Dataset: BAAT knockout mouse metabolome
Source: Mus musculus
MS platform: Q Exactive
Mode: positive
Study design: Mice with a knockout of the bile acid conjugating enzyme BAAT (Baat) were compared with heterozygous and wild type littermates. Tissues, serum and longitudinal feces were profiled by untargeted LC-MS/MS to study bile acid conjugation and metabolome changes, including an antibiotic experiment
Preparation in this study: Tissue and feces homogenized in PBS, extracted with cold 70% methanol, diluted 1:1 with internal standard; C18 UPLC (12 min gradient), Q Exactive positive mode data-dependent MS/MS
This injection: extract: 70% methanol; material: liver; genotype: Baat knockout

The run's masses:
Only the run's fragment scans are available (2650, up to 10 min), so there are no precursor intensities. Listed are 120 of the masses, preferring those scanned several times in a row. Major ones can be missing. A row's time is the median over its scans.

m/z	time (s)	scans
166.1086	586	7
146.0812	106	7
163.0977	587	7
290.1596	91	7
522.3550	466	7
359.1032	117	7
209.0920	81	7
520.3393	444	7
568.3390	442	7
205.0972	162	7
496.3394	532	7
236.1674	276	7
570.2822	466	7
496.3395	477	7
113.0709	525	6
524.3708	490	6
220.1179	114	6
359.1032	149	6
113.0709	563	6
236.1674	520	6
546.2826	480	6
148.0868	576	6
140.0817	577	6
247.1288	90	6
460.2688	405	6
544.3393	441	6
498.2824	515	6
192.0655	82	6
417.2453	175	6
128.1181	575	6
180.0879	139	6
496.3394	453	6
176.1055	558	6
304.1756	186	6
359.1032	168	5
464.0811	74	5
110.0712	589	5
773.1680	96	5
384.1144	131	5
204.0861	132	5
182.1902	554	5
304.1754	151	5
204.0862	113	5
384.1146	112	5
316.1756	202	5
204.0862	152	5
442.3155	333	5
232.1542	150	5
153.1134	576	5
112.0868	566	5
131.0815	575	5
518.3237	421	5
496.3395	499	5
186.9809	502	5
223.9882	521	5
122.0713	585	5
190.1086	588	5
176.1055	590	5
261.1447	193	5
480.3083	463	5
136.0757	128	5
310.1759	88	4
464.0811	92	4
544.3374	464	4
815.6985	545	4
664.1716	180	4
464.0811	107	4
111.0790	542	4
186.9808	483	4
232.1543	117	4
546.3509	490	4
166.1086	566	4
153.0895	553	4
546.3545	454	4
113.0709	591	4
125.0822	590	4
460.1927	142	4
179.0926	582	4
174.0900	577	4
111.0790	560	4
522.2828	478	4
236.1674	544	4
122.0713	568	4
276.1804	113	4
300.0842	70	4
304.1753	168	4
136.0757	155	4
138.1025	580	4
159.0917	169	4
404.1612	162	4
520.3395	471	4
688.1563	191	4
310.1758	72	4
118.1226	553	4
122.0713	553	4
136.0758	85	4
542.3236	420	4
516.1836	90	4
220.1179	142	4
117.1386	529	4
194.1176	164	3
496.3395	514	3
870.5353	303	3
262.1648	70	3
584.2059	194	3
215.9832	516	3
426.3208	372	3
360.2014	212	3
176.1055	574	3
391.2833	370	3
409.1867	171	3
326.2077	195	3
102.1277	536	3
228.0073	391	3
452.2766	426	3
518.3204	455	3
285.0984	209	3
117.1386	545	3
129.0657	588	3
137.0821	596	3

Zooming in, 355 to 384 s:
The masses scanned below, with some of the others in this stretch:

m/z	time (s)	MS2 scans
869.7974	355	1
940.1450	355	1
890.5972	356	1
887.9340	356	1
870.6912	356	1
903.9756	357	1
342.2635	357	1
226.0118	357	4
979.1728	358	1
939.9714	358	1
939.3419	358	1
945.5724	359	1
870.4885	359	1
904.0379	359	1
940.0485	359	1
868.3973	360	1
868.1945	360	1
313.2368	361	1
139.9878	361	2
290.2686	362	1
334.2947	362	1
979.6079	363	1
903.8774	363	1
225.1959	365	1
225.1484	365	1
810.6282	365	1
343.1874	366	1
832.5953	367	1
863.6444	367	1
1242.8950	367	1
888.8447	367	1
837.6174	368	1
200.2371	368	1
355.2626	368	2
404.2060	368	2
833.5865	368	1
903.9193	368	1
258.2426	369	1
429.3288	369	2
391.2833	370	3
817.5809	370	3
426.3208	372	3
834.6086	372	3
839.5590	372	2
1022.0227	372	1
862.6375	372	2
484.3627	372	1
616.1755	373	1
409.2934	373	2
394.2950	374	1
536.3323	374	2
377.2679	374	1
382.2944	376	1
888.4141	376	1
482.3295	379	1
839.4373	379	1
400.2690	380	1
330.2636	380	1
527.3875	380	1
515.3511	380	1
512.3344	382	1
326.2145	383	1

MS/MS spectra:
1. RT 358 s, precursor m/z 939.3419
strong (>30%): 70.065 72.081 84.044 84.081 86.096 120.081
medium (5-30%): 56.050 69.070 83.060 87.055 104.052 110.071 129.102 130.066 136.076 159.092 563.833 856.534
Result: By mass alone: 136.076 C8H10NO+, 130.066 C9H8N+, 110.071 C5H8N3+, 87.055 C3H7N2O+, 86.096 C5H12N+, 84.081 C5H10N+, 84.044 C4H6NO+, 83.060 C4H7N2+, 72.081 C4H10N+, 70.065 C4H8N+, 69.070 C5H9+, 56.050 C3H6N+. Possible markers: 136.076 (tyrosine immonium), 110.071 (histidine immonium), 86.096 (leucine or isoleucine immonium).

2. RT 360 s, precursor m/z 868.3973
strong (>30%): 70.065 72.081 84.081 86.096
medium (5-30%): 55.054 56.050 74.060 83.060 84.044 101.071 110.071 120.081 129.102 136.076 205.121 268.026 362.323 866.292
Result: By mass alone: 136.076 C8H10NO+, 110.071 C5H8N3+, 101.071 C4H9N2O+, 86.096 C5H12N+, 84.081 C5H10N+, 84.044 C4H6NO+, 83.060 C4H7N2+, 74.060 C3H8NO+, 72.081 C4H10N+, 70.065 C4H8N+, 56.050 C3H6N+, 55.054 C4H7+. Possible markers: 110.071 (histidine immonium), 86.096 (leucine or isoleucine immonium), 84.081 (lysine or pipecolate immonium).

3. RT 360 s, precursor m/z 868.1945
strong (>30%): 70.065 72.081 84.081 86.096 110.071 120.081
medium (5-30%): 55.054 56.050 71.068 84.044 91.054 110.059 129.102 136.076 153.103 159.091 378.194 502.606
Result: By mass alone: 159.091 C10H11N2+, 136.076 C8H10NO+, 110.071 C5H8N3+, 91.054 C7H7+, 86.096 C5H12N+, 84.081 C5H10N+, 84.044 C4H6NO+, 72.081 C4H10N+, 70.065 C4H8N+, 56.050 C3H6N+, 55.054 C4H7+. Possible markers: 110.071 (histidine immonium), 86.096 (leucine or isoleucine immonium), 84.081 (lysine or pipecolate immonium).

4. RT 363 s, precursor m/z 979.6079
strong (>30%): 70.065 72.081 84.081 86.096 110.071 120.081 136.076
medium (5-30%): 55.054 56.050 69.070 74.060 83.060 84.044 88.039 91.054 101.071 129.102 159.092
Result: By mass alone: 159.092 C10H11N2+, 136.076 C8H10NO+, 110.071 C5H8N3+, 101.071 C4H9N2O+, 91.054 C7H7+, 88.039 C3H6NO2+, 86.096 C5H12N+, 84.081 C5H10N+, 84.044 C4H6NO+, 83.060 C4H7N2+, 74.060 C3H8NO+, 72.081 C4H10N+, 70.065 C4H8N+, 69.070 C5H9+, 56.050 C3H6N+, 55.054 C4H7+. Possible markers: 136.076 (tyrosine immonium), 110.071 (histidine immonium), 86.096 (leucine or isoleucine immonium).

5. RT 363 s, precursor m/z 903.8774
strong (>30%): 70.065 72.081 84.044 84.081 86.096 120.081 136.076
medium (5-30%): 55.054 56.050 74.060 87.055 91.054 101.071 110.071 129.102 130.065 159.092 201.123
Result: By mass alone: 159.092 C10H11N2+, 136.076 C8H10NO+, 130.065 C9H8N+, 110.071 C5H8N3+, 101.071 C4H9N2O+, 91.054 C7H7+, 87.055 C3H7N2O+, 86.096 C5H12N+, 84.081 C5H10N+, 84.044 C4H6NO+, 74.060 C3H8NO+, 72.081 C4H10N+, 70.065 C4H8N+, 56.050 C3H6N+, 55.054 C4H7+. Possible markers: 136.076 (tyrosine immonium), 110.071 (histidine immonium), 86.096 (leucine or isoleucine immonium).

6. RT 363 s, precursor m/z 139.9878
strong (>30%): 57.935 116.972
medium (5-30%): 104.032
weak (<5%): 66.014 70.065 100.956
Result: Likely inorganic or metal-containing ion. A better scan would help confirm this.

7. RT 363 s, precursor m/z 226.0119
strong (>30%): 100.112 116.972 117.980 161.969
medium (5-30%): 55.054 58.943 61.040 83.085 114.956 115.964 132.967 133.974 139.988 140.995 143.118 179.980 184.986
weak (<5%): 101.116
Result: Likely inorganic or metal-containing ion.

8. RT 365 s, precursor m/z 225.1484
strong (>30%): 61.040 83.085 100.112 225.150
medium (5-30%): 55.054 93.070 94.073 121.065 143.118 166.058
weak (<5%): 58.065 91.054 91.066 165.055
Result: Best ion formula, uncertain: C13H21O3+. A better scan would help confirm this.

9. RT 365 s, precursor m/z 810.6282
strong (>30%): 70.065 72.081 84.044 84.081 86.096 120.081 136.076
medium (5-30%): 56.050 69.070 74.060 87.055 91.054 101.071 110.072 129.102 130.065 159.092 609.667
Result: By mass alone: 159.092 C10H11N2+, 136.076 C8H10NO+, 130.065 C9H8N+, 101.071 C4H9N2O+, 91.054 C7H7+, 87.055 C3H7N2O+, 86.096 C5H12N+, 84.081 C5H10N+, 84.044 C4H6NO+, 74.060 C3H8NO+, 72.081 C4H10N+, 70.065 C4H8N+, 69.070 C5H9+, 56.050 C3H6N+. Possible markers: 136.076 (tyrosine immonium), 86.096 (leucine or isoleucine immonium), 84.081 (lysine or pipecolate immonium).

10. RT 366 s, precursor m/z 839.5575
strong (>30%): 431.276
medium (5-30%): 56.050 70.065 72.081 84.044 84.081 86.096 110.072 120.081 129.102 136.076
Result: By mass alone: 136.076 C8H10NO+, 86.096 C5H12N+, 84.081 C5H10N+, 84.044 C4H6NO+, 72.081 C4H10N+, 70.065 C4H8N+, 56.050 C3H6N+. Possible markers: 86.096 (leucine or isoleucine immonium), 84.081 (lysine or pipecolate immonium), 70.065 (proline immonium).

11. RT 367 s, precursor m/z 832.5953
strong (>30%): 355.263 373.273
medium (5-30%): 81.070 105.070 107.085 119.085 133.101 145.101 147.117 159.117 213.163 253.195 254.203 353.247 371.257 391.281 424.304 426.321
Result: Best ion formula, uncertain: C48H82NO10+. A better scan would help confirm this.
Peak formulas, by exact mass:
426.321: C24H44NO5+
424.304: C24H42NO5+
373.273: C24H37O3+
371.257: C24H35O3+
355.263: C24H35O2+
353.247: C24H33O2+
254.203: C19H26+•
253.195: C19H25+
213.163: C16H21+
159.117: C12H15+
147.117: C11H15+
145.101: C11H13+
133.101: C10H13+
119.085: C9H11+
107.085: C8H11+
105.070: C8H9+
81.070: C6H9+

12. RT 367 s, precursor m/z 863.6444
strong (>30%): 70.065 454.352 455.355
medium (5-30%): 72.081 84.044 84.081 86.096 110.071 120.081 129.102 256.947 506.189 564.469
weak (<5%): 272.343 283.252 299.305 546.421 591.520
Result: By mass alone: 110.071 C5H8N3+, 86.096 C5H12N+, 84.081 C5H10N+, 84.044 C4H6NO+, 72.081 C4H10N+, 70.065 C4H8N+. Possible markers: 86.096 (leucine or isoleucine immonium), 84.081 (lysine or pipecolate immonium), 70.065 (proline immonium).

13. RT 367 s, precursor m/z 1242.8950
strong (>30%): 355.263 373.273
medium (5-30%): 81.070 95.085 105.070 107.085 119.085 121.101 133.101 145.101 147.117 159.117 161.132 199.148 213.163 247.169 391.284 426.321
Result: By mass alone: 161.132 C12H17+, 159.117 C12H15+, 147.117 C11H15+, 145.101 C11H13+, 133.101 C10H13+, 121.101 C9H13+, 119.085 C9H11+, 107.085 C8H11+, 105.070 C8H9+, 95.085 C7H11+, 81.070 C6H9+.

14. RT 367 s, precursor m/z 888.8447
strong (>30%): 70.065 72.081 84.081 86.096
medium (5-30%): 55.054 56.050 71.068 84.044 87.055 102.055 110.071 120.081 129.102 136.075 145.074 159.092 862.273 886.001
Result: By mass alone: 159.092 C10H11N2+, 136.075 C8H10NO+, 110.071 C5H8N3+, 102.055 C4H8NO2+, 87.055 C3H7N2O+, 86.096 C5H12N+, 84.081 C5H10N+, 84.044 C4H6NO+, 72.081 C4H10N+, 70.065 C4H8N+, 56.050 C3H6N+, 55.054 C4H7+. Possible markers: 110.071 (histidine immonium), 86.096 (leucine or isoleucine immonium), 84.081 (lysine or pipecolate immonium).

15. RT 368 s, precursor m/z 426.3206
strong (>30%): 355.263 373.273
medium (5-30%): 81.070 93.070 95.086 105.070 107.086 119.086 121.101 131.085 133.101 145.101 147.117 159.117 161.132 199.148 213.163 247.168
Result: cholic acid, C24H40O5, [M+NH4]+, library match (level 2). SMILES CC(CCC(=O)O)C1CCC2C3C(O)CC4CC(O)CCC4(C)C3CC(O)C12C. Compound class: Lipids and lipid-like molecules / Steroids and steroid derivatives.
Peak formulas, by exact mass:
373.273: C24H37O3+ loss of 2 H2O + NH3
355.263: C24H35O2+
213.163: C16H21+
199.148: C15H19+
161.132: C12H17+
159.117: C12H15+
147.117: C11H15+
145.101: C11H13+
133.101: C10H13+
131.085: C10H11+
121.101: C9H13+
119.086: C9H11+
107.086: C8H11+
105.070: C8H9+
95.086: C7H11+
93.070: C7H9+
81.070: C6H9+

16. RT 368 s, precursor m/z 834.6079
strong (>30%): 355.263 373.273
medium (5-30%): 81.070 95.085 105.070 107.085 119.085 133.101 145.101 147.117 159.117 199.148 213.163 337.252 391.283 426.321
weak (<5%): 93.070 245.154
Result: Comes out with scan 15, and together they fit one molecule, C24H40O5, as [M+NH4]+ there and [2M+NH4]+ here. Tentatively cholic acid, CC(CCC(=O)O)C1CCC2C3C(O)CC4CC(O)CCC4(C)C3CC(O)C12C (C24H40O5, [2M+NH4]+). Likely class: Steroids and steroid derivatives. This ion alone may not settle the call.
Peak formulas, by exact mass:
426.321: C24H44NO5+
391.283: C24H39O4+
373.273: C24H37O3+
355.263: C24H35O2+
337.252: C24H33O+
245.154: C16H21O2+
213.163: C16H21+
199.148: C15H19+
159.117: C12H15+
147.117: C11H15+
145.101: C11H13+
133.101: C10H13+
119.085: C9H11+
107.085: C8H11+
105.070: C8H9+
95.085: C7H11+
93.070: C7H9+
81.070: C6H9+

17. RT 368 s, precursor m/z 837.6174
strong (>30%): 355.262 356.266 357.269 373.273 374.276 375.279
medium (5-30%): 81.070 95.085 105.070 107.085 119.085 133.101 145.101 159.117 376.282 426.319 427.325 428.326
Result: By mass alone: 159.117 C12H15+, 145.101 C11H13+, 133.101 C10H13+, 119.085 C9H11+, 107.085 C8H11+, 105.070 C8H9+, 95.085 C7H11+, 81.070 C6H9+.

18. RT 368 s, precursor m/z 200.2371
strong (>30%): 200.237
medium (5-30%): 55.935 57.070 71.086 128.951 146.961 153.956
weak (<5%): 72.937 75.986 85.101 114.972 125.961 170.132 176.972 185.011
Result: Ion formula C13H30N+; adduct and structure open.

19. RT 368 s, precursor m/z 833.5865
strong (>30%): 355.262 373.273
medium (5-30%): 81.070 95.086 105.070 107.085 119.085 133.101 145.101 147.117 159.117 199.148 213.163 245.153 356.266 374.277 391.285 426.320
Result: By mass alone: 159.117 C12H15+, 147.117 C11H15+, 145.101 C11H13+, 133.101 C10H13+, 119.085 C9H11+, 107.085 C8H11+, 105.070 C8H9+, 95.086 C7H11+, 81.070 C6H9+.

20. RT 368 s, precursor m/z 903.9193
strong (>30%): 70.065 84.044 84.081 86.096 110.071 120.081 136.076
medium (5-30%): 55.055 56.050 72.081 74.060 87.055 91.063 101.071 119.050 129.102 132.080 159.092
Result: By mass alone: 159.092 C10H11N2+, 136.076 C8H10NO+, 132.080 C9H10N+, 110.071 C5H8N3+, 101.071 C4H9N2O+, 87.055 C3H7N2O+, 86.096 C5H12N+, 84.081 C5H10N+, 84.044 C4H6NO+, 74.060 C3H8NO+, 72.081 C4H10N+, 70.065 C4H8N+, 56.050 C3H6N+, 55.055 C4H7+. Possible markers: 136.076 (tyrosine immonium), 110.071 (histidine immonium), 86.096 (leucine or isoleucine immonium).

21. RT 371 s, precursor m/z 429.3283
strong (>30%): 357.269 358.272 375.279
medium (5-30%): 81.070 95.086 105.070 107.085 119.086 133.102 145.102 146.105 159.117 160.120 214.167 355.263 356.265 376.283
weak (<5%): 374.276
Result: By mass alone: 159.117 C12H15+, 145.102 C11H13+, 133.102 C10H13+, 119.086 C9H11+, 107.085 C8H11+, 105.070 C8H9+, 95.086 C7H11+, 81.070 C6H9+.

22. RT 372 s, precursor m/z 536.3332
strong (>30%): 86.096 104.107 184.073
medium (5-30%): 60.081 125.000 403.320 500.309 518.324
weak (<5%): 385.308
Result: A weak lead: LPC 18:2;O, C26H50NO8P, [M+H]+.
Peak formulas, by exact mass:
518.324: C26H49NO7P+ loss of H2O
184.073: C5H15NO4P+
125.000: C2H6O4P+
104.107: C5H14NO+
86.096: C5H12N+
60.081: C3H10N+

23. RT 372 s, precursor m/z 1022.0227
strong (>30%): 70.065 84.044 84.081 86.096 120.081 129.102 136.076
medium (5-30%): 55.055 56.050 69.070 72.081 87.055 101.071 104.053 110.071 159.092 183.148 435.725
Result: By mass alone: 159.092 C10H11N2+, 136.076 C8H10NO+, 110.071 C5H8N3+, 101.071 C4H9N2O+, 87.055 C3H7N2O+, 86.096 C5H12N+, 84.081 C5H10N+, 84.044 C4H6NO+, 72.081 C4H10N+, 70.065 C4H8N+, 69.070 C5H9+, 56.050 C3H6N+, 55.055 C4H7+. Possible markers: 136.076 (tyrosine immonium), 110.071 (histidine immonium), 86.096 (leucine or isoleucine immonium).

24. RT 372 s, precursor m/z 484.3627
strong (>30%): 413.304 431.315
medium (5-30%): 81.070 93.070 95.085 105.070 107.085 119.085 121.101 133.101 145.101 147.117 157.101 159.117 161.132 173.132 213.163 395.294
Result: C27H50NO6+; most likely C27H46O6 as [M+NH4]+. No structure assigned.
Ranked candidates for C27H46O6 [M+NH4]+:
16% CC(CCC(O)C(C)C(=O)O)C1CCC2C3C(O)CC4CC(O)CCC4(C)C3CC(O)C12C
15% CC(CCCC(CO)C(=O)O)C1CCC2C3C(O)CC4CC(O)CCC4(C)C3CC(O)C12C
9% CC(CC(O)CC(C)C1CCC2C3C(O)CC4CC(O)CCC4(C)C3CC(O)C12C)C(=O)O
4% CC(CCCC(C)C1CCC2C3C(O)C(O)C4CC(O)CCC4(C)C3CC(O)C12C)C(=O)O
3% CC(CCC(O)C(C)C1CCC2C3C(O)CC4CC(O)CCC4(C)C3CC(O)C12C)C(=O)O
53% not listed
Peak formulas, by exact mass:
431.315: C27H43O4+ loss of 2 H2O + NH3
413.304: C27H41O3+
395.294: C27H39O2+
213.163: C16H21+
173.132: C13H17+
161.132: C12H17+
159.117: C12H15+
157.101: C12H13+
147.117: C11H15+
145.101: C11H13+
133.101: C10H13+
121.101: C9H13+
119.085: C9H11+
107.085: C8H11+
105.070: C8H9+
95.085: C7H11+
93.070: C7H9+
81.070: C6H9+

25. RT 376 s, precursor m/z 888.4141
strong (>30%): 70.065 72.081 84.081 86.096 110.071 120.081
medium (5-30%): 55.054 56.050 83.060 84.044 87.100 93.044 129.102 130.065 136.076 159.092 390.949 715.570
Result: By mass alone: 159.092 C10H11N2+, 136.076 C8H10NO+, 130.065 C9H8N+, 110.071 C5H8N3+, 93.044 C5H5N2+, 86.096 C5H12N+, 84.081 C5H10N+, 84.044 C4H6NO+, 83.060 C4H7N2+, 72.081 C4H10N+, 70.065 C4H8N+, 56.050 C3H6N+, 55.054 C4H7+. Possible markers: 110.071 (histidine immonium), 86.096 (leucine or isoleucine immonium), 84.081 (lysine or pipecolate immonium).

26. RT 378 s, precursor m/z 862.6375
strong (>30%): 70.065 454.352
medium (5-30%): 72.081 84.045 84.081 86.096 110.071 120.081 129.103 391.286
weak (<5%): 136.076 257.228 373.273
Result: Tentatively Cholic Acid, Methyl Ester, COC(=O)CCC(C)C1CCC2C3C(O)CC4CC(O)CCC4(C)C3CC(O)C12C or a related isomer (C25H42O5, [2M+NH4]+). This ion alone may not settle the call.
Peak formulas, by exact mass:
454.352: C26H48NO5+
391.286: C24H39O4+
373.273: C24H37O3+
136.076: C8H10NO+
86.096: C5H12N+
84.081: C5H10N+
84.045: C4H6NO+
72.081: C4H10N+
70.065: C4H8N+

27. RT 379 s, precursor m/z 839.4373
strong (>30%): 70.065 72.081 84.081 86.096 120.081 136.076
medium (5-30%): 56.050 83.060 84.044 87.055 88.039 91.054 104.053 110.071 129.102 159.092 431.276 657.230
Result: By mass alone: 159.092 C10H11N2+, 136.076 C8H10NO+, 110.071 C5H8N3+, 91.054 C7H7+, 88.039 C3H6NO2+, 87.055 C3H7N2O+, 86.096 C5H12N+, 84.081 C5H10N+, 84.044 C4H6NO+, 83.060 C4H7N2+, 72.081 C4H10N+, 70.065 C4H8N+, 56.050 C3H6N+. Possible markers: 136.076 (tyrosine immonium), 110.071 (histidine immonium), 91.054 (benzyl or tropylium).

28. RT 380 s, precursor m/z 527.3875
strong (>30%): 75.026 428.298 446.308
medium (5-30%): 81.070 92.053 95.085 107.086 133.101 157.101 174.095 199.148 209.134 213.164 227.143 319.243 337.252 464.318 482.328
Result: C29H55N2O4S+; most likely C29H51NO4S as [M+NH4]+. No structure assigned.
Peak formulas, by exact mass:
482.328: C27H48NO4S+ loss of C2H7N
464.318: C27H46NO3S+
446.308: C27H44NO2S+
428.298: C27H42NOS+
337.252: C16H37N2O3S+
227.143: C16H19O+
213.164: C16H21+
199.148: C15H19+
174.095: C8H16NOS+
157.101: C12H13+
133.101: C10H13+
107.086: C8H11+
95.085: C7H11+
92.053: C3H10NS+
81.070: C6H9+
75.026: C3H7S+

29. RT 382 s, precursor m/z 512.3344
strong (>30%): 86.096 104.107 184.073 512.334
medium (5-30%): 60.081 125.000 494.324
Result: A weak lead: LPC 16:0;O, C24H50NO8P, [M+H]+.
Peak formulas, by exact mass:
512.334: C24H51NO8P+ precursor
494.324: C24H49NO7P+ loss of H2O
184.073: C5H15NO4P+
125.000: C2H6O4P+
104.107: C5H14NO+
86.096: C5H12N+
60.081: C3H10N+

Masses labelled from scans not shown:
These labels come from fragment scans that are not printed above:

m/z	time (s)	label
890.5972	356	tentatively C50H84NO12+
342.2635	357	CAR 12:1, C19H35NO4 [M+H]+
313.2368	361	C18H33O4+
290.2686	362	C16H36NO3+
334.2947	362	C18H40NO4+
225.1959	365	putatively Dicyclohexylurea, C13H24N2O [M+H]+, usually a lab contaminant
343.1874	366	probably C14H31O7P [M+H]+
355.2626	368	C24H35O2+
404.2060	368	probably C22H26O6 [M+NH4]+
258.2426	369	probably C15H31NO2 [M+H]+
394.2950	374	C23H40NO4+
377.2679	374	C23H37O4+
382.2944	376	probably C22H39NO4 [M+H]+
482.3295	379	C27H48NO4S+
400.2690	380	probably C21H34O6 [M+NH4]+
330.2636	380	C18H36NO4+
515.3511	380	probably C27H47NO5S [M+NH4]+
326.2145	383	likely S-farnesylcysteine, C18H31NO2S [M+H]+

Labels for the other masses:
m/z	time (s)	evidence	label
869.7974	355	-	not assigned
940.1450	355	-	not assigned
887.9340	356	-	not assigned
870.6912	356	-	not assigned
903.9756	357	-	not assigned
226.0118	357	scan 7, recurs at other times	probably an inorganic or metal-containing ion (perhaps background, or a peak's tail)
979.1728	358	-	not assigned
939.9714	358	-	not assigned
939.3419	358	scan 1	not assigned
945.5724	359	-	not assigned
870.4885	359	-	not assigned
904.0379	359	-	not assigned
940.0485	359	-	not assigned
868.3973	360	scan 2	not assigned
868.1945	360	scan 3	not assigned
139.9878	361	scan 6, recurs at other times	probably an inorganic or metal-containing ion (perhaps background, or a peak's tail)
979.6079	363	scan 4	not assigned
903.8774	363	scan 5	not assigned
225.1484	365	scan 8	tentatively C13H21O3+
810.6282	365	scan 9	not assigned
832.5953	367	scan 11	tentatively C48H82NO10+
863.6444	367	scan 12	not assigned
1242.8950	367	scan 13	not assigned
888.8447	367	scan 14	not assigned
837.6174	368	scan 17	not assigned
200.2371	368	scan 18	probably C13H30N+
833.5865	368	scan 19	not assigned
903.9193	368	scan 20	not assigned
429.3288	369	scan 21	not assigned
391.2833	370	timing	probably [M+H-H2O]+ of the molecule that gives 426.3208 (putatively cholic acid)
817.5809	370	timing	probably [2M+H]+ of the molecule that gives 426.3208 (putatively cholic acid)
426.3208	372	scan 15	putatively cholic acid, C24H40O5 [M+NH4]+
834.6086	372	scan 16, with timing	probably [2M+NH4]+ of the molecule that gives 426.3208 (putatively cholic acid)
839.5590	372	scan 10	not assigned
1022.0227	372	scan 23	not assigned
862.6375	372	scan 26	tentatively Cholic Acid, Methyl Ester or an isomer, C25H42O5 [2M+NH4]+
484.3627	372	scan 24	probably C27H46O6 [M+NH4]+
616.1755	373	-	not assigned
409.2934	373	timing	probably [M+H]+ of the molecule that gives 426.3208 (putatively cholic acid)
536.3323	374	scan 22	tentatively LPC 18:2;O, C26H50NO8P [M+H]+
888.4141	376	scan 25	not assigned
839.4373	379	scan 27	not assigned
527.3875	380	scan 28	probably C29H51NO4S [M+NH4]+
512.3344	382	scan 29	tentatively LPC 16:0;O, C24H50NO8P [M+H]+

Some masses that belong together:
- At 372 s, 5 masses probably come from one molecule, putatively cholic acid (C24H40O5): 426.3208 [M+NH4]+, 409.2934 [M+H]+, 391.2833 [M+H-H2O]+, 817.5809 [2M+H]+ and 834.6086 [2M+NH4]+.